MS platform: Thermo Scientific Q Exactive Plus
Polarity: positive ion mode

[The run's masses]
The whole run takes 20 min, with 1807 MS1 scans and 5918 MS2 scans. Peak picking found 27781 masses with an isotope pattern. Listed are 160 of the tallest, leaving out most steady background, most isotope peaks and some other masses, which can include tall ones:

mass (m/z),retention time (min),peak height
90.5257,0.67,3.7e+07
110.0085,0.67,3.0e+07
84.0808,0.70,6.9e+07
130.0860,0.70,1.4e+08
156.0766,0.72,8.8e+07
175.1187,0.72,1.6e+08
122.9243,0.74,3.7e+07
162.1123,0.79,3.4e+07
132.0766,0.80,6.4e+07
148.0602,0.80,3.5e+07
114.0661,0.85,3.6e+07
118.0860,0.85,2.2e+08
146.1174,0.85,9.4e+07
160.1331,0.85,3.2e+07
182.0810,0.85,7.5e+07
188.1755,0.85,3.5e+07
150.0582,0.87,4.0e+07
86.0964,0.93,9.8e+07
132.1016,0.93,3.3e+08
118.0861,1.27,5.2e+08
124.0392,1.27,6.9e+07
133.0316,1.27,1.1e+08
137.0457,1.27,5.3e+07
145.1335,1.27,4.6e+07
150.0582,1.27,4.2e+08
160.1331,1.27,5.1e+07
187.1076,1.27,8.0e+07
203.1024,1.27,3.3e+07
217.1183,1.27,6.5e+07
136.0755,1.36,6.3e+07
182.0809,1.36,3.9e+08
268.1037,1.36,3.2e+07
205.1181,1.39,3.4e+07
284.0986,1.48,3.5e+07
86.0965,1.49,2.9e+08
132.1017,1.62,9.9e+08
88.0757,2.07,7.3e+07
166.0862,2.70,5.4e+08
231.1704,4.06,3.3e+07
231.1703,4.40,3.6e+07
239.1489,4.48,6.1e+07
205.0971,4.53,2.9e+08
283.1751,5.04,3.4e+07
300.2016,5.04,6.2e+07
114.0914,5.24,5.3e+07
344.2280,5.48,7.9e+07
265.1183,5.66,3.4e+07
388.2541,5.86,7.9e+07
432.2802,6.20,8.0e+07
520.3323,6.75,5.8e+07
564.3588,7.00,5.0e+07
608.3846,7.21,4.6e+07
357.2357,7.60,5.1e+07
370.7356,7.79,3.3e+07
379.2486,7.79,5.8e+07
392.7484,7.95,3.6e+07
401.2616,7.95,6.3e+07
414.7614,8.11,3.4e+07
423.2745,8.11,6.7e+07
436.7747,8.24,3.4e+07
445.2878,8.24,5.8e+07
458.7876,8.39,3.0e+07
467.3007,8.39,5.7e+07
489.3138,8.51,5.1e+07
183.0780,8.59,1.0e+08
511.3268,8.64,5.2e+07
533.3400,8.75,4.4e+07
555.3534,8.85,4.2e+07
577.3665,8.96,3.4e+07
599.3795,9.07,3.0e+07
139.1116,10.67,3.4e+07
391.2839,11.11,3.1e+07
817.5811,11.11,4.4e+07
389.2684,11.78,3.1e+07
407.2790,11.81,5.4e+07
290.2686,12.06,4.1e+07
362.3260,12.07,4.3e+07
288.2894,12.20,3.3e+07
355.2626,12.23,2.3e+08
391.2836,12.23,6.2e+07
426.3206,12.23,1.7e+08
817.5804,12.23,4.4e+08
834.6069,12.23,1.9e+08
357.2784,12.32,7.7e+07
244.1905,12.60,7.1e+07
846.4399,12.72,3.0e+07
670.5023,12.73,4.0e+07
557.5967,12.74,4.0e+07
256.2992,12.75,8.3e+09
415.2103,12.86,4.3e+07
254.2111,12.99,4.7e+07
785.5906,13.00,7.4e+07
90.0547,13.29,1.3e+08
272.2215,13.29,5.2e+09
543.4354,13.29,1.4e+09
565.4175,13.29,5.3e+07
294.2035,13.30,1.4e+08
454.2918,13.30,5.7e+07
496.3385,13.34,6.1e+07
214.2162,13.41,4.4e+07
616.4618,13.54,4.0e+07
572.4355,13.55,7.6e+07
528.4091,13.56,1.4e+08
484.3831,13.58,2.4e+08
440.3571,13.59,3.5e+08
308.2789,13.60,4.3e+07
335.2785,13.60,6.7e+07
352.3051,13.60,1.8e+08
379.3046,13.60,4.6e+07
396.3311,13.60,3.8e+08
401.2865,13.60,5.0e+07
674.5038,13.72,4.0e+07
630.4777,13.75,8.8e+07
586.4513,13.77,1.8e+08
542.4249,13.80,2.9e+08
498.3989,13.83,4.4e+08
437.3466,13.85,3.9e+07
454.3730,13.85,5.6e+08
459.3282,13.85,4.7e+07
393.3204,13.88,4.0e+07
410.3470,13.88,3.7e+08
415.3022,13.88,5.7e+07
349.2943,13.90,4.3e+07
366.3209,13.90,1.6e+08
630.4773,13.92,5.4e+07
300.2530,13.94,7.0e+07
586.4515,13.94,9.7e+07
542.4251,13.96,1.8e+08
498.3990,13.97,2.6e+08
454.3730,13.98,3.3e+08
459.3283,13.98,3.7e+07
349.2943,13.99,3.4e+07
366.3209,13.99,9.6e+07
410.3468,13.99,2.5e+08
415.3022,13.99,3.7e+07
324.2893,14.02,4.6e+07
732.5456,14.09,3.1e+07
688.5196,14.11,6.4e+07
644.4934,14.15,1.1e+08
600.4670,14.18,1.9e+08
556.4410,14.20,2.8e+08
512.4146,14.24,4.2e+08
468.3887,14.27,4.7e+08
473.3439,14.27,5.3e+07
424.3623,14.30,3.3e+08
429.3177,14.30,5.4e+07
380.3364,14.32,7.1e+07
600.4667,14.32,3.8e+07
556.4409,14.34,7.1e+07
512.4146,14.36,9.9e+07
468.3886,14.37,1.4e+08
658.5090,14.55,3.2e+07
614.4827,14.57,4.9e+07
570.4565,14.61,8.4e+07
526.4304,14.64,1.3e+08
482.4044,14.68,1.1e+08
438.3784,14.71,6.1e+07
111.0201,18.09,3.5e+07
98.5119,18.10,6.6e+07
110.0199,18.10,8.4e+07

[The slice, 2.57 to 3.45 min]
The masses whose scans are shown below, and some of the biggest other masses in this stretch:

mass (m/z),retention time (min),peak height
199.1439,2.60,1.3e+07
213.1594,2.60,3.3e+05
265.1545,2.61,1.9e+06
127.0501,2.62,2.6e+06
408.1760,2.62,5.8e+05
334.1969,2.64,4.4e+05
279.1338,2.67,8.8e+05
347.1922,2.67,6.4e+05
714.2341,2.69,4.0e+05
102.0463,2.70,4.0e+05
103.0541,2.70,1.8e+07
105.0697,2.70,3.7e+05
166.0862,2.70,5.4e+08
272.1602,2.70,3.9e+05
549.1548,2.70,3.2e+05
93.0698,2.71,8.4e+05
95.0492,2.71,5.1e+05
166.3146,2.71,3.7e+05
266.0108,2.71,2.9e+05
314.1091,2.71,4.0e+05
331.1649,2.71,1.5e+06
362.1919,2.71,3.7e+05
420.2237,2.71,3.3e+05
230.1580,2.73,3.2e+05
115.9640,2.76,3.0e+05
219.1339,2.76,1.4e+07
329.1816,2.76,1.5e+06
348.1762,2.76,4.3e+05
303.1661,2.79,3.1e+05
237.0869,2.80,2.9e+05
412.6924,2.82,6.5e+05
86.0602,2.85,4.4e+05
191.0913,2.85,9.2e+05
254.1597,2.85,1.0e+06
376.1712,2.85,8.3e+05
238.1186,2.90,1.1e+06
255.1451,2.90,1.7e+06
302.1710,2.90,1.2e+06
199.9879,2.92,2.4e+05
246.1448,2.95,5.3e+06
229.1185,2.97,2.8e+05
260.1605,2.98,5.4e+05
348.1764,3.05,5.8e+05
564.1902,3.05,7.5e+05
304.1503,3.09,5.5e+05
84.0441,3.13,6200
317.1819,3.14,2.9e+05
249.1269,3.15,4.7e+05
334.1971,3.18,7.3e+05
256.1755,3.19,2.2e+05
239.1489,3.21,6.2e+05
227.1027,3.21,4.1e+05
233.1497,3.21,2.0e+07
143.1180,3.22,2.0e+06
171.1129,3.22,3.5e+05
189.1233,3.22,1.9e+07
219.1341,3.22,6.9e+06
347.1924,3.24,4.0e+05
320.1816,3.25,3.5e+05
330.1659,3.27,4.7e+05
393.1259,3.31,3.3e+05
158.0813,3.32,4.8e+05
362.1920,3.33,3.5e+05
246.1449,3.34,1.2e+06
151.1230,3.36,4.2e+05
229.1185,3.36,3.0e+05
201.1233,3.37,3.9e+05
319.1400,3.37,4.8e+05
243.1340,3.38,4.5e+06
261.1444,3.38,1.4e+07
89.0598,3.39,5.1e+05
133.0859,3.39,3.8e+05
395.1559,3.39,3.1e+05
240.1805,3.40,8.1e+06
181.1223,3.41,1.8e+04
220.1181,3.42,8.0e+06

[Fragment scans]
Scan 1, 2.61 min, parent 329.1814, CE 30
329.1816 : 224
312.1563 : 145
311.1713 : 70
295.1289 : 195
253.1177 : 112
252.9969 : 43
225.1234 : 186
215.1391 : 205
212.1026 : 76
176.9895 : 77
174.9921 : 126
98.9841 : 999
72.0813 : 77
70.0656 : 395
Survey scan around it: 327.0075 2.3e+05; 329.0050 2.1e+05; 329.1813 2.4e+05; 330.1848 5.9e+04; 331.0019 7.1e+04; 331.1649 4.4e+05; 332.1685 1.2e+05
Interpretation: Ion formula probably C14H25N4O5+. Some main peaks are unassigned, so the spectrum may be mixed.

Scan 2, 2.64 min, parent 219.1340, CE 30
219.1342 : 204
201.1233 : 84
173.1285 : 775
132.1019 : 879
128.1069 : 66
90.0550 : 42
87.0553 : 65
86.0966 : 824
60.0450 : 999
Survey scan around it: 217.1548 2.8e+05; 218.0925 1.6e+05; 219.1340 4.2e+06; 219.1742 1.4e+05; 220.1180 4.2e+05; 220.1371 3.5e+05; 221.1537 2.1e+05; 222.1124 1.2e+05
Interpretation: Serylleucine, C9H18N2O4, [M+H]+, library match (level 2). SMILES CC(C)CC(NC(=O)C(N)CO)C(=O)O A positional isomer or stereoisomer could give the same spectrum. (Carboxylic acids and derivatives).
Peak formulas, by exact mass: m/z 219.1342 precursor | m/z 201.1233 C9H17N2O3+ (loss of H2O) | m/z 173.1285 C8H17N2O2+ (loss of CH2O2) | m/z 132.1019 C6H14NO2+ (loss of C3H5NO2) | m/z 128.1069 C7H14NO+ (loss of C2H5NO3) | m/z 87.0553 C3H7N2O+ (loss of C6H12O3) | m/z 86.0966 C5H12N+ (loss of C4H7NO4) | m/z 60.0450 C2H6NO+ (loss of C7H13NO3)

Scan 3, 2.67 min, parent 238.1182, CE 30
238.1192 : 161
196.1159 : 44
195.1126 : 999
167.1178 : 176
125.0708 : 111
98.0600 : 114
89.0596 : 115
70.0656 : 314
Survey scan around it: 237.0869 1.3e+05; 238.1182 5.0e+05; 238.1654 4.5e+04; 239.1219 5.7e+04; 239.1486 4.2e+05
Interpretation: Composition C11H16N3O3+; not identified further.
Peak formulas, by exact mass: m/z 238.1192 precursor | m/z 195.1126 C10H15N2O2+ (loss of HNCO) | m/z 167.1178 C9H15N2O+ (loss of C2HNO2) | m/z 125.0708 C6H9N2O+ (loss of C5H7NO2) | m/z 98.0600 C5H8NO+ (loss of C6H8N2O2) | m/z 70.0656 C4H8N+ (loss of C7H8N2O3)

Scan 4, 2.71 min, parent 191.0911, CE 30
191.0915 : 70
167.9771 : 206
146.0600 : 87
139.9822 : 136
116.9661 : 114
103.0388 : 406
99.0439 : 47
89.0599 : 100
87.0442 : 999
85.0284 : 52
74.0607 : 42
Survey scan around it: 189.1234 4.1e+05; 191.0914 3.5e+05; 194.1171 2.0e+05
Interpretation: Composition C8H15O5+; not identified further.
Peak formulas, by exact mass: m/z 191.0915 precursor | m/z 103.0388 C4H7O3+ (loss of C4H8O2) | m/z 99.0439 C5H7O2+ (loss of C3H8O3) | m/z 89.0599 C4H9O2+ (loss of C4H6O3) | m/z 87.0442 C4H7O2+ (loss of C4H8O3) | m/z 85.0284 C4H5O2+ (loss of C4H10O3)

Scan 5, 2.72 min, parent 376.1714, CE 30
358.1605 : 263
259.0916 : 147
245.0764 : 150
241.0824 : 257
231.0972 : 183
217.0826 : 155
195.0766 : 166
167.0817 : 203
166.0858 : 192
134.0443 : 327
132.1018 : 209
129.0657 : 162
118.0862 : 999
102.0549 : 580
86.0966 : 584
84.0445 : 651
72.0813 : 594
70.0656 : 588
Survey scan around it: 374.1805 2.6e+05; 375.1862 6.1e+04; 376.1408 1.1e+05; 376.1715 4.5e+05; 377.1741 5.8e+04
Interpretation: [M+H]+ of C15H25N3O8; a weak lead is Glu-Glu-Val, CC(C)C(NC(=O)C(CCC(=O)O)NC(=O)C(N)CCC(=O)O)C(=O)O or something close to it.
Peak formulas, by exact mass: m/z 358.1605 C15H24N3O7+ (loss of H2O) | m/z 259.0916 C10H15N2O6+ (loss of C5H11NO2) | m/z 245.0764 C9H13N2O6+ (loss of C6H13NO2) | m/z 241.0824 C10H13N2O5+ (loss of C5H13NO3) | m/z 231.0972 C9H15N2O5+ (loss of C6H11NO3) | m/z 217.0826 C8H13N2O5+ (loss of C7H13NO3) | m/z 195.0766 C9H11N2O3+ (loss of C6H15NO5) | m/z 167.0817 C8H11N2O2+ | m/z 166.0858 C9H12NO2+ | m/z 134.0443 C4H8NO4+ | m/z 132.1018 C6H14NO2+ | m/z 129.0657 C5H9N2O2+ | m/z 118.0862 C5H12NO2+ | m/z 102.0549 C4H8NO2+ | m/z 86.0966 C5H12N+ | m/z 84.0445 C4H6NO+ | m/z 72.0813 C4H10N+ | m/z 70.0656 C4H8N+

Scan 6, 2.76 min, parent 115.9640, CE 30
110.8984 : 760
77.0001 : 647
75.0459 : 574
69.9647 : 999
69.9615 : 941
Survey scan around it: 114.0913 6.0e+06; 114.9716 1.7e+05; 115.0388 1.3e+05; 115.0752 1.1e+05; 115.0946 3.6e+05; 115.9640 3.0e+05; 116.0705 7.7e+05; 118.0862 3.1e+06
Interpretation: Reads as inorganic or metal-containing ion. The spectrum may be mixed.

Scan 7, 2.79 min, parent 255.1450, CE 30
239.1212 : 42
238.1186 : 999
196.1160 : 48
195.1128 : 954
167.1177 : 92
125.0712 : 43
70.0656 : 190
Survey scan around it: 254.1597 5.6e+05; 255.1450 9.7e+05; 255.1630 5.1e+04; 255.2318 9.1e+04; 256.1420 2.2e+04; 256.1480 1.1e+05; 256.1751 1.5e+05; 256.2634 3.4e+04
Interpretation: Composition C11H19N4O3+; not identified further.
Peak formulas, by exact mass: m/z 238.1186 C11H16N3O3+ (loss of NH3) | m/z 195.1128 C10H15N2O2+ (loss of CH4N2O) | m/z 167.1177 C9H15N2O+ (loss of C2H4N2O2) | m/z 125.0712 C6H9N2O+ (loss of C5H10N2O2) | m/z 70.0656 C4H8N+ (loss of C7H11N3O3)

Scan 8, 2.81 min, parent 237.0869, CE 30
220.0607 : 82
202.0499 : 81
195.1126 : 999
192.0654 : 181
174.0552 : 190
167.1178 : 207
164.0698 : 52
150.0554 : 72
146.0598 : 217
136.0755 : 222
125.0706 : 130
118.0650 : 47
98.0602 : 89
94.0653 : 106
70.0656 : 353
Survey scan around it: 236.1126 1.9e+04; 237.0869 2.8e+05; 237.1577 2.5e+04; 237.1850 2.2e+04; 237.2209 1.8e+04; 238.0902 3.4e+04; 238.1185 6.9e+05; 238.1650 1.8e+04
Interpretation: Composition C11H13N2O4+; not identified further. Likely class: Organooxygen compounds.
Peak formulas, by exact mass: m/z 220.0607 C11H10NO4+ (loss of NH3) | m/z 202.0499 C11H8NO3+ (loss of H2O + NH3) | m/z 192.0654 C10H10NO3+ (loss of CH3NO) | m/z 174.0552 C10H8NO2+ (loss of CH5NO2) | m/z 164.0698 C9H10NO2+ (loss of C2H3NO2) | m/z 150.0554 C8H8NO2+ (loss of C3H5NO2) | m/z 146.0598 C9H8NO+ (loss of C2H5NO3) | m/z 136.0755 C8H10NO+ (loss of C3H3NO3) | m/z 125.0706 C6H9N2O+ (loss of C5H4O3) | m/z 118.0650 C8H8N+ (loss of C3H5NO4) | m/z 98.0602 C5H8NO+ (loss of C6H5NO3) | m/z 94.0653 C6H8N+ (loss of C5H5NO4) | m/z 70.0656 C4H8N+ (loss of C7H5NO4)

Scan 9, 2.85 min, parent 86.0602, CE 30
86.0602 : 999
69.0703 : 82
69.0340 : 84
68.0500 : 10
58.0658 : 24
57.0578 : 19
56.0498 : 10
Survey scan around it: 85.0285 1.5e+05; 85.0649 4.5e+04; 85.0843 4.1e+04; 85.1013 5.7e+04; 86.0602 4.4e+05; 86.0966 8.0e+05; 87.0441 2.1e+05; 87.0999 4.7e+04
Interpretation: C4H8NO+; most likely C4H7NO as [M+H]+. No structure assigned.
Structure candidates, most likely first: 2-Pyrrolidinone, OC1=NCCC1 as [M+H]+ 12% | gamma-Aminobutyric acid, NCCCC(=O)O as [M+H-H2O]+ 4% | something else 84%
Peak formulas, by exact mass: m/z 86.0602 precursor | m/z 69.0340 C4H5O+ (loss of NH3) | m/z 68.0500 C4H6N+ (loss of H2O) | m/z 58.0658 C3H8N+ (loss of CO) | m/z 56.0498 C3H6N+ (loss of CH2O)

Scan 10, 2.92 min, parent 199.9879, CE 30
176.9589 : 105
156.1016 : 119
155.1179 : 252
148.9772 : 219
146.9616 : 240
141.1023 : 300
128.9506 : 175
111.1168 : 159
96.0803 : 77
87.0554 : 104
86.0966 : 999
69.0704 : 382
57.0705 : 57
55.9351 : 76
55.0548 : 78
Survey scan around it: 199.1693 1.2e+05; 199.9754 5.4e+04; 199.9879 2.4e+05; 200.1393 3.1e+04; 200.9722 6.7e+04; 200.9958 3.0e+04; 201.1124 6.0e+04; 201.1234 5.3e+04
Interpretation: Reads as iron adduct ion (FeC5H8N2O3+).

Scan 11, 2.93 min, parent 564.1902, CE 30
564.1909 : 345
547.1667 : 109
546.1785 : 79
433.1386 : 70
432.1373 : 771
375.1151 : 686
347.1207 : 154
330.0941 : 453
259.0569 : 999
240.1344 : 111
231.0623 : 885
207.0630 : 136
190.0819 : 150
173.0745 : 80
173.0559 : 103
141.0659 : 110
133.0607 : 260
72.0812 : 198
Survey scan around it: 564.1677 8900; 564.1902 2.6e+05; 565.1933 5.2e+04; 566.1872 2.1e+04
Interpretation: By mass alone: 173.0559 C6H9N2O4+, 141.0659 C6H9N2O2+, 72.0812 C4H10N+. Tentative formulas, best first: C28H30N5O6S+, score 0.20.

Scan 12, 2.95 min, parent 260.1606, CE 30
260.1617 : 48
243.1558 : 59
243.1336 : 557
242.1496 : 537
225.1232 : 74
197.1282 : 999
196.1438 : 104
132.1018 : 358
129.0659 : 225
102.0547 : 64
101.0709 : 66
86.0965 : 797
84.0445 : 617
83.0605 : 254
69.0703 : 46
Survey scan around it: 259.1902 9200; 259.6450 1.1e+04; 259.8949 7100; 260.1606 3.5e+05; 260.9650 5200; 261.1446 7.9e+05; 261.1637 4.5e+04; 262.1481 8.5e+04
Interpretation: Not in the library, but it fragments like gamma-Glutamylleucine (CC(C)CC(NC(=O)CCC(N)C(=O)O)C(=O)O) offset by -0.9840 = +HN -O. (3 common, 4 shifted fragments) That gives C11H21N3O4 ([M+H]+). The scaffold is a hypothesis.
Peak formulas, by exact mass: m/z 260.1617 precursor | m/z 243.1336 C11H19N2O4+ (loss of NH3) | m/z 242.1496 C11H20N3O3+ (loss of H2O) | m/z 197.1282 C10H17N2O2+ (loss of CH5NO2) | m/z 132.1018 C6H14NO2+ (loss of C5H8N2O2) | m/z 129.0659 C5H9N2O2+ (loss of C6H13NO2) | m/z 102.0547 C4H8NO2+ (loss of C7H14N2O2) | m/z 101.0709 C4H9N2O+ (loss of C7H13NO3) | m/z 86.0965 C5H12N+ (loss of C6H10N2O4) | m/z 84.0445 C4H6NO+ (loss of C7H16N2O3) | m/z 83.0605 C4H7N2+ (loss of C7H15NO4)

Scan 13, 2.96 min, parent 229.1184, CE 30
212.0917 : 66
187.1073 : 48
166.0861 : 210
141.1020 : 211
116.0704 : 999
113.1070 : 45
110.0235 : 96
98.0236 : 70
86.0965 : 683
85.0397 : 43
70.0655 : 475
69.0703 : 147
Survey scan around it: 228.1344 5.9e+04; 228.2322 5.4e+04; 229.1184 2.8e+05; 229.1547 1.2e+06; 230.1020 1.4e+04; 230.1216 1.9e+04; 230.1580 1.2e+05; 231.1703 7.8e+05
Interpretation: C10H17N2O4+; most likely C10H16N2O4 as [M+H]+. No structure assigned. The spectrum may be mixed.
Structure candidates for C10H16N2O4 [M+H]+, most likely first: Pyroglutamylvaline, CC(C)C(NC(=O)C1CCC(=O)N1)C(=O)O 11% | Hydroxyprolyl-Proline, O=C(O)C1CCCN1C(=O)C1CC(O)CN1 3% | CC(C)C(N)C(=O)N1C(=O)CCC1C(=O)O 3% | something else 83%
Peak formulas, by exact mass: m/z 212.0917 C10H14NO4+ (loss of NH3) | m/z 187.1073 C8H15N2O3+ (loss of C2H2O) | m/z 166.0861 C9H12NO2+ (loss of CH5NO2) | m/z 141.1020 C7H13N2O+ (loss of C3H4O3) | m/z 116.0704 C5H10NO2+ (loss of C5H7NO2) | m/z 113.1070 C6H13N2+ (loss of C4H4O4) | m/z 110.0235 C5H4NO2+ (loss of C5H13NO2) | m/z 98.0236 C4H4NO2+ (loss of C6H13NO2) | m/z 86.0965 C5H12N+ (loss of C5H5NO4) | m/z 85.0397 C3H5N2O+ (loss of C7H12O3) | m/z 70.0655 C4H8N+ (loss of C6H9NO4) | m/z 69.0703 C5H9+ (loss of C5H8N2O4)

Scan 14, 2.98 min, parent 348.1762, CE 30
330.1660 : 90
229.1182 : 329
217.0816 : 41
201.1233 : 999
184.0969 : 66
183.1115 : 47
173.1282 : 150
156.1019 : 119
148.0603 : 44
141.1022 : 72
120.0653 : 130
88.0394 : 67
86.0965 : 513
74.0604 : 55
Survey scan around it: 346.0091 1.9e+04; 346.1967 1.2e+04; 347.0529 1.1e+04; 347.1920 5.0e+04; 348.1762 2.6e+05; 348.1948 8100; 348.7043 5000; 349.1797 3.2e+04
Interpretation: C14H26N3O7+; most likely C14H25N3O7 as [M+H]+. No structure assigned.
Structure candidates for C14H25N3O7 [M+H]+, most likely first: Asp-Leu-Thr, CC(C)CC(NC(=O)C(N)CC(=O)O)C(=O)NC(C(=O)O)C(C)O 10% | Asp-Ile-Thr, CCC(C)C(NC(=O)C(N)CC(=O)O)C(=O)NC(C(=O)O)C(C)O 10% | something else 80%
Peak formulas, by exact mass: m/z 330.1660 C14H24N3O6+ (loss of H2O) | m/z 229.1182 C10H17N2O4+ (loss of C4H9NO3) | m/z 217.0816 C8H13N2O5+ (loss of C6H13NO2) | m/z 201.1233 C9H17N2O3+ (loss of C5H9NO4) | m/z 184.0969 C9H14NO3+ (loss of C5H12N2O4) | m/z 173.1282 C8H17N2O2+ (loss of C6H9NO5) | m/z 156.1019 C8H14NO2+ (loss of C6H12N2O5) | m/z 148.0603 C5H10NO4+ | m/z 141.1022 C7H13N2O+ | m/z 120.0653 C4H10NO3+ | m/z 88.0394 C3H6NO2+ | m/z 86.0965 C5H12N+ | m/z 74.0604 C3H8NO+

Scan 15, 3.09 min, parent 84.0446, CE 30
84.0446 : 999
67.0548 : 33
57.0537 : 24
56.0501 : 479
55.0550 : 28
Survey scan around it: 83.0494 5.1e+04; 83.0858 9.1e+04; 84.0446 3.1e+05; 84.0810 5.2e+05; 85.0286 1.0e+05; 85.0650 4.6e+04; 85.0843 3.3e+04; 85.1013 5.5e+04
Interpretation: Composition C4H6NO+; not identified further. Possibly formed in the source.
Peak formulas, by exact mass: m/z 84.0446 precursor | m/z 56.0501 C3H6N+ (loss of CO)

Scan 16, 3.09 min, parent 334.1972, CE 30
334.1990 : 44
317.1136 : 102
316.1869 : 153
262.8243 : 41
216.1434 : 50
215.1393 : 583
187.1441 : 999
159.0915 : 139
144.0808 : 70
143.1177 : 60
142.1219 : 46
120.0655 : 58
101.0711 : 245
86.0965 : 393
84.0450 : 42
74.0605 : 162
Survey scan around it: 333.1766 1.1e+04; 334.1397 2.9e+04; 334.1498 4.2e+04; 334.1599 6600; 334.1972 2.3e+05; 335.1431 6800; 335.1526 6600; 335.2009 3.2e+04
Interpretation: C14H28N3O6+; most likely C14H27N3O6 as [M+H]+. No structure assigned.
Structure candidates for C14H27N3O6 [M+H]+, most likely first: Thr-Leu-Thr, CC(C)CC(NC(=O)C(N)C(C)O)C(=O)NC(C(=O)O)C(C)O 10% | Thr-Ile-Thr, CCC(C)C(NC(=O)C(N)C(C)O)C(=O)NC(C(=O)O)C(C)O 10% | something else 80%
Peak formulas, by exact mass: m/z 334.1990 precursor | m/z 316.1869 C14H26N3O5+ (loss of H2O) | m/z 215.1393 C10H19N2O3+ (loss of C4H9NO3) | m/z 187.1441 C9H19N2O2+ (loss of C5H9NO4) | m/z 159.0915 C10H11N2+ | m/z 144.0808 C10H10N+ | m/z 143.1177 C7H15N2O+ (loss of C7H13NO5) | m/z 142.1219 C8H16NO+ (loss of C6H12N2O5) | m/z 120.0655 C4H10NO3+ | m/z 101.0711 C4H9N2O+ | m/z 86.0965 C5H12N+ | m/z 84.0450 C4H6NO+ | m/z 74.0605 C3H8NO+

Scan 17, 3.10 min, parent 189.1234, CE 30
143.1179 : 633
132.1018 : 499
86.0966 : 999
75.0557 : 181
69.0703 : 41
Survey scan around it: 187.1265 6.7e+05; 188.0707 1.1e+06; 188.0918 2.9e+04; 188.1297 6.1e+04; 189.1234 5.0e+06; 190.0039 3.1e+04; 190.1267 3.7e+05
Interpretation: C8H17N2O3+; most likely C8H16N2O3 as [M+H]+. No structure assigned. Likely class: Carboxylic acids and derivatives.
Structure candidates for C8H16N2O3 [M+H]+, most likely first: Gly-Ile, CCC(C)C(NC(=O)CN)C(=O)O 16% | Gly-Leu, CC(C)CC(NC(=O)CN)C(=O)O 12% | something else 72%
Peak formulas, by exact mass: m/z 143.1179 C7H15N2O+ (loss of CH2O2) | m/z 132.1018 C6H14NO2+ (loss of C2H3NO) | m/z 86.0966 C5H12N+ (loss of C3H5NO3) | m/z 75.0557 C2H7N2O+ (loss of C6H10O2) | m/z 69.0703 C5H9+ (loss of C3H8N2O3)

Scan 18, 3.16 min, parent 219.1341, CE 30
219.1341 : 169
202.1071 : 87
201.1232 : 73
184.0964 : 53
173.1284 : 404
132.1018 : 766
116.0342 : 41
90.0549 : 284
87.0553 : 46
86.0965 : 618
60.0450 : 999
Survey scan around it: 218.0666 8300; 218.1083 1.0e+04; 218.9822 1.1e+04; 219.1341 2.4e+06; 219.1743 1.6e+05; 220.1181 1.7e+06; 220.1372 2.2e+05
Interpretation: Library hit: Serylleucine; C9H18N2O4; [M+H]+; CC(C)CC(NC(=O)C(N)CO)C(=O)O. Stereochemistry is not determined.
Peak formulas, by exact mass: m/z 219.1341 precursor | m/z 202.1071 C9H16NO4+ (loss of NH3) | m/z 201.1232 C9H17N2O3+ (loss of H2O) | m/z 184.0964 C9H14NO3+ (loss of H2O + NH3) | m/z 173.1284 C8H17N2O2+ (loss of CH2O2) | m/z 132.1018 C6H14NO2+ (loss of C3H5NO2) | m/z 90.0549 C3H8NO2+ (loss of C6H11NO2) | m/z 87.0553 C3H7N2O+ (loss of C6H12O3) | m/z 86.0965 C5H12N+ (loss of C4H7NO4) | m/z 60.0450 C2H6NO+ (loss of C7H13NO3)

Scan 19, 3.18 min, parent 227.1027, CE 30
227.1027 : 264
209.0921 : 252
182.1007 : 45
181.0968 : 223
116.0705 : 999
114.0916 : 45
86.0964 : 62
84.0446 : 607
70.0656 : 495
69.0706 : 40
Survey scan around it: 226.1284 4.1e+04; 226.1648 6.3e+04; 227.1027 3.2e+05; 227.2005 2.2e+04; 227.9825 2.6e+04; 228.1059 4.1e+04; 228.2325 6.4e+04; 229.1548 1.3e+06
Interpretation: [M+H]+, C10H14N2O4, O=C1CCC(C(=O)N2CCCC2C(=O)O)N1, PyroGlu-Pro [level 2]. (Carboxylic acids and derivatives).
Peak formulas, by exact mass: m/z 227.1027 precursor | m/z 209.0921 C10H13N2O3+ (loss of H2O) | m/z 181.0968 C9H13N2O2+ (loss of CH2O2) | m/z 116.0705 C5H10NO2+ (loss of C5H5NO2) | m/z 114.0916 C6H12NO+ (loss of C4H3NO3) | m/z 86.0964 C5H12N+ (loss of C5H3NO4) | m/z 84.0446 C4H6NO+ (*C1CCC(=O)N1) | m/z 70.0656 C4H8N+ pyrrolinium (proline/pyrrolidine immonium)

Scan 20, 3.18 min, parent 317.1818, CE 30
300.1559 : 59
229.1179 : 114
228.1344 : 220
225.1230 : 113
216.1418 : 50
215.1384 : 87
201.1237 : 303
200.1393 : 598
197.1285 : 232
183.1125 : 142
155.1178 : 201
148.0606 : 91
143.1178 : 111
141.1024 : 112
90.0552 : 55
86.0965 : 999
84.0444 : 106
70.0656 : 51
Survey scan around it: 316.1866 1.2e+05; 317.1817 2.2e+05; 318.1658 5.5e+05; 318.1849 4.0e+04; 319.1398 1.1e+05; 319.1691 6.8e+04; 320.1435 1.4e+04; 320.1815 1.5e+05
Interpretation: C13H25N4O5+; most likely C13H24N4O5 as [M+H]+. No structure assigned.
Peak formulas, by exact mass: m/z 300.1559 C13H22N3O5+ (loss of NH3) | m/z 229.1179 C10H17N2O4+ (loss of C3H8N2O) | m/z 228.1344 C10H18N3O3+ (loss of C3H7NO2) | m/z 225.1230 C11H17N2O3+ (loss of C2H8N2O2) | m/z 215.1384 C10H19N2O3+ (loss of C3H6N2O2) | m/z 201.1237 C9H17N2O3+ (loss of C4H8N2O2) | m/z 200.1393 C9H18N3O2+ (loss of C4H7NO3) | m/z 197.1285 C10H17N2O2+ (loss of C3H8N2O3) | m/z 183.1125 C9H15N2O2+ (loss of C4H10N2O3) | m/z 155.1178 C8H15N2O+ (loss of C5H10N2O4) | m/z 148.0606 C5H10NO4+ (loss of C8H15N3O) | m/z 143.1178 C7H15N2O+ (loss of C6H10N2O4) | m/z 141.1024 C7H13N2O+ (loss of C6H12N2O4) | m/z 90.0552 C3H8NO2+ | m/z 86.0965 C5H12N+ | m/z 84.0444 C4H6NO+ | m/z 70.0656 C4H8N+

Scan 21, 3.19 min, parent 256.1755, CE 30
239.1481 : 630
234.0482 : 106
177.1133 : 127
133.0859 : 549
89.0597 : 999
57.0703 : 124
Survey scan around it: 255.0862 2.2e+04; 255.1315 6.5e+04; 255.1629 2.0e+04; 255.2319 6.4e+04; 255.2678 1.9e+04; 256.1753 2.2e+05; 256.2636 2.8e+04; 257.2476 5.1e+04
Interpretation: Best structure, with high confidence: pentaethylene glycol, OCCOCCOCCOCCOCCO (C10H22O6, [M+NH4]+). Likely class: Organooxygen compounds.
Structure candidates for C10H22O6 [M+NH4]+, most likely first: pentaethylene glycol, OCCOCCOCCOCCOCCO 90% | something else 10%
Peak formulas, by exact mass: m/z 239.1481 C10H23O6+ (loss of NH3) | m/z 133.0859 C6H13O3+ (*CCOCCOCCO) | m/z 89.0597 C4H9O2+ (*CCOCCO) | m/z 57.0703 C4H9+

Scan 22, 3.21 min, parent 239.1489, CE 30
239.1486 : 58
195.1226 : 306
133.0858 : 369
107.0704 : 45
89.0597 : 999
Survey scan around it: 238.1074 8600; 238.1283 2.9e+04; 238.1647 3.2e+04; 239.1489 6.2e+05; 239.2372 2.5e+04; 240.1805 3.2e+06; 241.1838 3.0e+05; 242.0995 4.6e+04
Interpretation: Composition C10H23O6+; not identified further. Likely class: Organooxygen compounds.
Peak formulas, by exact mass: m/z 239.1486 precursor | m/z 195.1226 C8H19O5+ (loss of C2H4O) | m/z 133.0858 C6H13O3+ (loss of C4H10O3) | m/z 107.0704 C4H11O3+ (loss of C6H12O3) | m/z 89.0597 C4H9O2+ (loss of C6H14O4)

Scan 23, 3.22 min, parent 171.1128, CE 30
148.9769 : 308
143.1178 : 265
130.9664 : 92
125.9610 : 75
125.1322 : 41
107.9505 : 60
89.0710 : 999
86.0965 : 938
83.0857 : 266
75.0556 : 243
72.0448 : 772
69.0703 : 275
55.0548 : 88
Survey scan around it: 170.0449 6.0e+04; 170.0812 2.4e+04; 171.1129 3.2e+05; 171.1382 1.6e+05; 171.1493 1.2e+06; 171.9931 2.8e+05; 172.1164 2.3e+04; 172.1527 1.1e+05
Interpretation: Composition C8H15N2O2+; not identified further.
Structure candidates for C8H14N2O2 [M+H]+, most likely first: 2-methyl-5-propan-2-yl-2,5-dihydropyrazine-3,6-diol, CC1N=C(O)C(C(C)C)N=C1O 12% | 3-(2-methylpropyl)piperazine-2,5-dione, CC(C)CC1NC(=O)CNC1=O 4% | something else 84%
Peak formulas, by exact mass: m/z 143.1178 C7H15N2O+ (loss of CO) | m/z 89.0710 C3H9N2O+ (loss of C5H6O) | m/z 86.0965 C5H12N+ (loss of C3H3NO2) | m/z 83.0857 C6H11+ (loss of C2H4N2O2) | m/z 75.0556 C2H7N2O+ (loss of C6H8O) | m/z 72.0448 C3H6NO+ (loss of C5H9NO) | m/z 69.0703 C5H9+ (loss of C3H6N2O2) | m/z 55.0548 C4H7+ (loss of C4H8N2O2)

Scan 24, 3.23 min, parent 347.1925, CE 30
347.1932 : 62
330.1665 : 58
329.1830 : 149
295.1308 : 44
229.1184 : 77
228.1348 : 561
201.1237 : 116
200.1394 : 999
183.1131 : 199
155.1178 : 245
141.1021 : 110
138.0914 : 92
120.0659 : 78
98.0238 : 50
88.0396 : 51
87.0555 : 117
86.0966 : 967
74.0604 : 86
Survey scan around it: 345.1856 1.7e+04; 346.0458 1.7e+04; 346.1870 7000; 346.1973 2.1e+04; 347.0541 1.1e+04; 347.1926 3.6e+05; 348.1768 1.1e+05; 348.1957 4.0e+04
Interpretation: C14H27N4O6+; most likely C14H26N4O6 as [M+H]+. No structure assigned. Likely class: Polypeptides.
Structure candidates for C14H26N4O6 [M+H]+, most likely first: Asn-Ile-Thr, CCC(C)C(NC(=O)C(N)CC(N)=O)C(=O)NC(C(=O)O)C(C)O 8% | Asn-Leu-Thr, CC(C)CC(NC(=O)C(N)CC(N)=O)C(=O)NC(C(=O)O)C(C)O 4% | something else 88%
Peak formulas, by exact mass: m/z 347.1932 precursor | m/z 330.1665 C14H24N3O6+ (loss of NH3) | m/z 329.1830 C14H25N4O5+ (loss of H2O) | m/z 229.1184 C10H17N2O4+ (loss of C4H10N2O2) | m/z 228.1348 C10H18N3O3+ (loss of C4H9NO3) | m/z 201.1237 C9H17N2O3+ (loss of C5H10N2O3) | m/z 200.1394 C9H18N3O2+ (loss of C5H9NO4) | m/z 183.1131 C9H15N2O2+ (loss of C5H12N2O4) | m/z 155.1178 C8H15N2O+ (loss of C6H12N2O5) | m/z 141.1021 C7H13N2O+ | m/z 138.0914 C8H12NO+ | m/z 120.0659 C4H10NO3+ | m/z 98.0238 C4H4NO2+ | m/z 88.0396 C3H6NO2+ | m/z 87.0555 C3H7N2O+ | m/z 86.0966 C5H12N+ | m/z 74.0604 C3H8NO+

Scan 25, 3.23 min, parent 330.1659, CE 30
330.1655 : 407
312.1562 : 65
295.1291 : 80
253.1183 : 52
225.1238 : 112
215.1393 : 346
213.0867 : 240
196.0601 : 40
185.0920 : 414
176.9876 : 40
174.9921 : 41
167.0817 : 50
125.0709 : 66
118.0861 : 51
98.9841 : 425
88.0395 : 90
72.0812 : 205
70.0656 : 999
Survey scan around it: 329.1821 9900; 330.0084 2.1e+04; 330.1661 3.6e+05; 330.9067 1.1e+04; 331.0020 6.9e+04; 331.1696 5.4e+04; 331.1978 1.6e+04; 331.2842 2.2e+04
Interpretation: Comes out with scan 24, and the two masses fit one molecule, C14H26N4O6, as [M+H]+ there and [M+H-NH3]+ here. Going by this scan only: [M+H]+ of C14H23N3O6; a weak lead is Asp-Pro-Val, CC(C)C(NC(=O)C1CCCN1C(=O)C(N)CC(=O)O)C(=O)O or something close to it.
Peak formulas, by exact mass: m/z 330.1655 precursor | m/z 312.1562 C14H22N3O5+ (loss of H2O) | m/z 295.1291 C14H19N2O5+ (loss of H2O + NH3) | m/z 253.1183 C12H17N2O4+ (loss of C2H7NO2) | m/z 225.1238 C11H17N2O3+ (loss of C3H7NO3) | m/z 215.1393 C10H19N2O3+ (loss of C4H5NO3) | m/z 213.0867 C9H13N2O4+ (loss of C5H11NO2) | m/z 196.0601 C9H10NO4+ (loss of C5H14N2O2) | m/z 185.0920 C8H13N2O3+ (loss of C6H11NO3) | m/z 167.0817 C8H11N2O2+ (loss of C6H13NO4) | m/z 125.0709 C6H9N2O+ | m/z 118.0861 C5H12NO2+ | m/z 88.0395 C3H6NO2+ | m/z 72.0812 C4H10N+ | m/z 70.0656 C4H8N+

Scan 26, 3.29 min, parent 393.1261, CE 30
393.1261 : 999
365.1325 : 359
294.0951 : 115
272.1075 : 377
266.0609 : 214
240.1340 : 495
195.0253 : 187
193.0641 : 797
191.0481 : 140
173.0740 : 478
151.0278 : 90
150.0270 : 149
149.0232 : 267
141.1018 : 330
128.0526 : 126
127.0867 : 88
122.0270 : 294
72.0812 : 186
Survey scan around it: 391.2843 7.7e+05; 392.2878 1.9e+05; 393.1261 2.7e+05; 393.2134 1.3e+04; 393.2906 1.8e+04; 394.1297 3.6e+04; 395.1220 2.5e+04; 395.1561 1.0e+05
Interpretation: Precursor loses CO to 365.1325. By mass alone: 127.0867 C6H11N2O+, 72.0812 C4H10N+. Tentative formulas, best first: C14H25N4O5S2+, score 0.18.

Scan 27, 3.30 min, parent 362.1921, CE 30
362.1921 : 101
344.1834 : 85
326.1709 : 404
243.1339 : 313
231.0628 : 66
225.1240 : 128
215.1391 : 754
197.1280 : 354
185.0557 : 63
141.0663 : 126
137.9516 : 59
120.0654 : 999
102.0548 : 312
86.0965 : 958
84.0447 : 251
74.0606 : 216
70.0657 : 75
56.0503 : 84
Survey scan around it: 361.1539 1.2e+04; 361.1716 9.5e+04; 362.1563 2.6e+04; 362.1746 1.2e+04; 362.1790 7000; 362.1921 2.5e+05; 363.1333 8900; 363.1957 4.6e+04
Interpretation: C15H28N3O7+; most likely C15H27N3O7 as [M+H]+. No structure assigned.
Structure candidates for C15H27N3O7 [M+H]+, most likely first: Ile-Glu-Thr, CCC(C)C(N)C(=O)NC(CCC(=O)O)C(=O)NC(C(=O)O)C(C)O 19% | Leu-Glu-Thr, CC(C)CC(N)C(=O)NC(CCC(=O)O)C(=O)NC(C(=O)O)C(C)O 5% | something else 76%
Peak formulas, by exact mass: m/z 362.1921 precursor | m/z 326.1709 C15H24N3O5+ (loss of 2 H2O) | m/z 243.1339 C11H19N2O4+ (loss of C4H9NO3) | m/z 225.1240 C11H17N2O3+ (loss of C4H11NO4) | m/z 215.1391 C10H19N2O3+ (loss of C5H9NO4) | m/z 197.1280 C10H17N2O2+ (loss of C5H11NO5) | m/z 185.0557 C7H9N2O4+ (loss of C8H19NO3) | m/z 141.0663 C6H9N2O2+ | m/z 120.0654 C4H10NO3+ | m/z 102.0548 C4H8NO2+ | m/z 86.0965 C5H12N+ | m/z 84.0447 C4H6NO+ | m/z 74.0606 C3H8NO+ | m/z 70.0657 C4H8N+ | m/z 56.0503 C3H6N+

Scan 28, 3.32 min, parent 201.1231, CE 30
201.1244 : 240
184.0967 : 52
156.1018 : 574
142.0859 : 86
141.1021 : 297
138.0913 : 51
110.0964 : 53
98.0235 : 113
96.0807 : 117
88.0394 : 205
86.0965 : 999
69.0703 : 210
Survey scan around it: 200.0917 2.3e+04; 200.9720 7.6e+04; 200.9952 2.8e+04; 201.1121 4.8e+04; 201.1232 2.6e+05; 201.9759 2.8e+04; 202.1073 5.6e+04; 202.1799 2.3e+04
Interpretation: Ion formula probably C9H17N2O3+.
Peak formulas, by exact mass: m/z 201.1244 precursor | m/z 184.0967 C9H14NO3+ (loss of NH3) | m/z 156.1018 C8H14NO2+ (loss of CH3NO) | m/z 142.0859 C7H12NO2+ (loss of C2H5NO) | m/z 141.1021 C7H13N2O+ (loss of C2H4O2) | m/z 138.0913 C8H12NO+ (loss of CH5NO2) | m/z 110.0964 C7H12N+ (loss of C2H5NO3) | m/z 98.0235 C4H4NO2+ (loss of C5H13NO) | m/z 96.0807 C6H10N+ (loss of C3H7NO3) | m/z 88.0394 C3H6NO2+ (loss of C6H11NO) | m/z 86.0965 C5H12N+ (loss of C4H5NO3) | m/z 69.0703 C5H9+ (loss of C4H8N2O3)

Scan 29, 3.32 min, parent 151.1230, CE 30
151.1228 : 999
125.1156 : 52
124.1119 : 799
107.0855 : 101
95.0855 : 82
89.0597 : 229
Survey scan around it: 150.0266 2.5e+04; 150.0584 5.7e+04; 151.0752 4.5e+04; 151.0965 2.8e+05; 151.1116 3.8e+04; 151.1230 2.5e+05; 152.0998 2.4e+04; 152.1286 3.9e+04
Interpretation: Composition C9H15N2+; not identified further.
Peak formulas, by exact mass: m/z 151.1228 precursor | m/z 124.1119 C8H14N+ (loss of HCN) | m/z 107.0855 C8H11+ (loss of CH4N2) | m/z 95.0855 C7H11+ (loss of C2H4N2)

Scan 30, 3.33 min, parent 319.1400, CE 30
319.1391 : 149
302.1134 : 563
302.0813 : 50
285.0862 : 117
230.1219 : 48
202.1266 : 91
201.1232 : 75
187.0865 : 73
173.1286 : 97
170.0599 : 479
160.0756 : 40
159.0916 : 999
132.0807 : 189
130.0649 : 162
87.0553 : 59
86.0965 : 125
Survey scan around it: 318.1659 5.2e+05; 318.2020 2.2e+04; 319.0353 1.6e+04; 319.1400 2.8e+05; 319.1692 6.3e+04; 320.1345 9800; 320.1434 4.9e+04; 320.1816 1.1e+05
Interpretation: [M+H]+ of C15H18N4O4; probably Trp-Asn, NC(=O)CC(NC(=O)C(N)Cc1c[nH]c2ccccc12)C(=O)O or a near isomer. Likely class: Carboxylic acids and derivatives.
Peak formulas, by exact mass: m/z 319.1391 precursor | m/z 302.1134 C15H16N3O4+ (loss of NH3) | m/z 187.0865 C11H11N2O+ (loss of C4H8N2O3) | m/z 170.0599 C11H8NO+ (loss of C4H11N3O3) | m/z 160.0756 C10H10NO+ (loss of C5H9N3O3) | m/z 159.0916 C10H11N2+ (loss of C5H8N2O4) | m/z 132.0807 C9H10N+ (loss of C6H9N3O4) | m/z 130.0649 C9H8N+ (loss of C6H11N3O4) | m/z 87.0553 C3H7N2O+ | m/z 86.0965 C5H12N+

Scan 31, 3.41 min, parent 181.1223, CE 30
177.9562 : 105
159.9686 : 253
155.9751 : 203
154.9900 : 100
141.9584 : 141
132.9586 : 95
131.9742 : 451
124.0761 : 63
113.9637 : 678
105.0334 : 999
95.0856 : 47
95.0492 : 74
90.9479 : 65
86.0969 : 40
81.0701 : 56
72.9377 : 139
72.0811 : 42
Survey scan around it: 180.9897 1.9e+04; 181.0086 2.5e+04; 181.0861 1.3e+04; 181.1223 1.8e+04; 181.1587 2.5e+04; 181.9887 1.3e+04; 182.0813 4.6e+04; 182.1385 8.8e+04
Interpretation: Ion formula probably C11H17O2+. The call may need more than this one scan. Some main peaks are unassigned, so the spectrum may be mixed. The spectrum may be mixed.

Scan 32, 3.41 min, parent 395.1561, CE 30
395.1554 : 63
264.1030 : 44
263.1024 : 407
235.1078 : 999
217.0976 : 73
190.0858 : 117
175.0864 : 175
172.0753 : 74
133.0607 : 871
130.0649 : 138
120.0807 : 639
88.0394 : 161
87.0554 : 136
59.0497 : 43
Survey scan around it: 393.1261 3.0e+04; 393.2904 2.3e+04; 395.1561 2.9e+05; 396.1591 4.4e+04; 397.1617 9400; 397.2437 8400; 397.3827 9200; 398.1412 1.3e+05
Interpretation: [M+H]+ of C17H22N4O7; probably Asp-Phe-Asn, NC(=O)CC(NC(=O)C(Cc1ccccc1)NC(=O)C(N)CC(=O)O)C(=O)O or a near isomer. Likely class: Polypeptides.
Peak formulas, by exact mass: m/z 395.1554 precursor | m/z 263.1024 C13H15N2O4+ (loss of C4H8N2O3) | m/z 235.1078 C12H15N2O3+ (loss of C5H8N2O4) | m/z 217.0976 C12H13N2O2+ (loss of C5H10N2O5) | m/z 190.0858 C11H12NO2+ | m/z 175.0864 C10H11N2O+ | m/z 172.0753 C11H10NO+ | m/z 133.0607 C4H9N2O3+ | m/z 130.0649 C9H8N+ | m/z 120.0807 C8H10N+ | m/z 88.0394 C3H6NO2+ | m/z 87.0554 C3H7N2O+ | m/z 59.0497 C3H7O+

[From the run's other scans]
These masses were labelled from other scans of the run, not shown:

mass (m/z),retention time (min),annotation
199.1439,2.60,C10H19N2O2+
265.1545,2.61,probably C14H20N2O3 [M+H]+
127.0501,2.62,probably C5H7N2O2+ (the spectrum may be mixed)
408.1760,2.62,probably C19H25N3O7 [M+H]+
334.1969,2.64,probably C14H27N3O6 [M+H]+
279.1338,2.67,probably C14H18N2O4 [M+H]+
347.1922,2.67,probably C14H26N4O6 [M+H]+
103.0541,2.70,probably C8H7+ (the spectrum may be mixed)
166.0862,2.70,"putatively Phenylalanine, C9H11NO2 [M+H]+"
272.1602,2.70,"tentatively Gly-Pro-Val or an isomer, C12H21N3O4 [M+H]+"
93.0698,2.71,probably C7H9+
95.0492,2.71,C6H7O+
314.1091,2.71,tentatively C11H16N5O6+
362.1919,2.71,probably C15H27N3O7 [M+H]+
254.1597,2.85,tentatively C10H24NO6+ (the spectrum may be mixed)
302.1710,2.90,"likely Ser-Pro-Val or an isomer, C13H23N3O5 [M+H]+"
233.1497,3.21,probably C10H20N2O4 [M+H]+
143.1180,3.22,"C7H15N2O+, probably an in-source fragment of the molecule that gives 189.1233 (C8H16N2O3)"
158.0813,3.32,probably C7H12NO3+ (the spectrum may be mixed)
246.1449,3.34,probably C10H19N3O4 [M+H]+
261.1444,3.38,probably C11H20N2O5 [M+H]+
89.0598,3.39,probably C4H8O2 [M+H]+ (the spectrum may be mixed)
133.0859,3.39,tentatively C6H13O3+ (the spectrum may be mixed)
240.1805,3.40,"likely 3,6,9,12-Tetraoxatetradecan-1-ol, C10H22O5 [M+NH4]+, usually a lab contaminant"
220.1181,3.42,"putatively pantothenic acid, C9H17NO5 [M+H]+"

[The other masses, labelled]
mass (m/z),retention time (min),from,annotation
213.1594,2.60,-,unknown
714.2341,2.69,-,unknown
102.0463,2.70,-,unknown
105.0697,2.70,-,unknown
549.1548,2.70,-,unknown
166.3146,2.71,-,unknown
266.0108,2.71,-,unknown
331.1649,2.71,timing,probably [2M+H]+ of the molecule that gives 166.0862 (putatively Phenylalanine)
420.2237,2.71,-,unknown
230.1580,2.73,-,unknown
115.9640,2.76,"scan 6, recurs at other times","probably an inorganic or metal-containing ion (perhaps background, or a peak's tail)"
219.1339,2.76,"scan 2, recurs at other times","putatively Serylleucine or an isomer, C9H18N2O4 [M+H]+ (perhaps background, or a peak's tail)"
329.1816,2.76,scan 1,tentatively C14H25N4O5+ (the spectrum may be mixed)
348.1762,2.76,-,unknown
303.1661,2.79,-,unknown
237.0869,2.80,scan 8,C11H13N2O4+
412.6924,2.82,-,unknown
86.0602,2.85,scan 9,probably C4H7NO [M+H]+
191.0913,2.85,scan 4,C8H15O5+
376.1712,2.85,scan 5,"tentatively Glu-Glu-Val or an isomer, C15H25N3O8 [M+H]+"
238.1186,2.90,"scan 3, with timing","C11H16N3O3+, probably an in-source fragment of the molecule that gives 255.1451 (C11H19N4O3+)"
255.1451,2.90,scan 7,C11H19N4O3+
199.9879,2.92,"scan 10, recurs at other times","probably an iron adduct ion (perhaps background, or a peak's tail)"
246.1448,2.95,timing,probably [M+NH4]+ of the molecule that gives 229.1185 (C10H16N2O4)
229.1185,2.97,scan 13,probably C10H16N2O4 [M+H]+ (the spectrum may be mixed)
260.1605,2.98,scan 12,probably C11H21N3O4 [M+H]+
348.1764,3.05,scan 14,probably C14H25N3O7 [M+H]+
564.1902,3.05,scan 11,unknown
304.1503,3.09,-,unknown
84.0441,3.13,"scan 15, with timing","C4H6NO+, probably an in-source fragment of the molecule that gives 317.1819 (C13H24N4O5)"
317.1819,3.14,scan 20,probably C13H24N4O5 [M+H]+
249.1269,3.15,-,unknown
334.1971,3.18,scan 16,probably C14H27N3O6 [M+H]+
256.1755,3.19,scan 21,"pentaethylene glycol, C10H22O6 [M+NH4]+, usually a lab contaminant"
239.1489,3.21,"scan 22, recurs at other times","C10H23O6+ (perhaps background, or a peak's tail)"
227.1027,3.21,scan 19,"putatively PyroGlu-Pro, C10H14N2O4 [M+H]+"
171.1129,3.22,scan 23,C8H15N2O2+
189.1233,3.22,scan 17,probably C8H16N2O3 [M+H]+
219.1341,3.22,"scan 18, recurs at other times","putatively Serylleucine or an isomer, C9H18N2O4 [M+H]+ (perhaps background, or a peak's tail)"
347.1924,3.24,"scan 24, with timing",probably [M+NH4]+ of the molecule that gives 330.1659 (tentatively Asp-Pro-Val or an isomer)
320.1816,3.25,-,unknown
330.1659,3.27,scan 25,"tentatively Asp-Pro-Val or an isomer, C14H23N3O6 [M+H]+"
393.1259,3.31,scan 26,unknown
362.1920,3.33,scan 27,probably C15H27N3O7 [M+H]+
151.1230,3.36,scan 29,C9H15N2+
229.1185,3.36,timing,probably [M+H-NH3]+ of the molecule that gives 246.1449 (C10H19N3O4)
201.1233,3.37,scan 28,tentatively C9H17N2O3+
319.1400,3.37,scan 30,"likely Trp-Asn or an isomer, C15H18N4O4 [M+H]+"
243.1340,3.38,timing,probably [M+H-H2O]+ of the molecule that gives 261.1444 (C11H20N2O5)
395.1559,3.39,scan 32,"likely Asp-Phe-Asn or an isomer, C17H22N4O7 [M+H]+"
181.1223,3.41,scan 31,tentatively C11H17O2+ (the spectrum may be mixed)

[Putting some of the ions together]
- At 2.70 min, 2 masses probably come from one molecule, putatively Phenylalanine (C9H11NO2): 166.0862 [M+H]+ and 331.1649 [2M+H]+.
- At 2.97 min, 2 masses probably come from one molecule, C10H16N2O4: 229.1185 [M+H]+ and 246.1448 [M+NH4]+.
- At 3.14 min, 2 masses probably come from one molecule, C13H24N4O5: 317.1819 [M+H]+ and 84.0441 fragment.
- At 3.22 min, 2 masses probably come from one molecule, C8H16N2O3: 189.1233 [M+H]+ and 143.1180 fragment.
- At 3.27 min, 2 masses probably come from one molecule, tentatively Asp-Pro-Val or an isomer (C14H23N3O6): 330.1659 [M+H]+ and 347.1924 [M+NH4]+.
- At 3.34 min, 2 masses probably come from one molecule, C10H19N3O4: 246.1449 [M+H]+ and 229.1185 [M+H-NH3]+.
- At 3.38 min, 2 masses probably come from one molecule, C11H20N2O5: 261.1444 [M+H]+ and 243.1340 [M+H-H2O]+.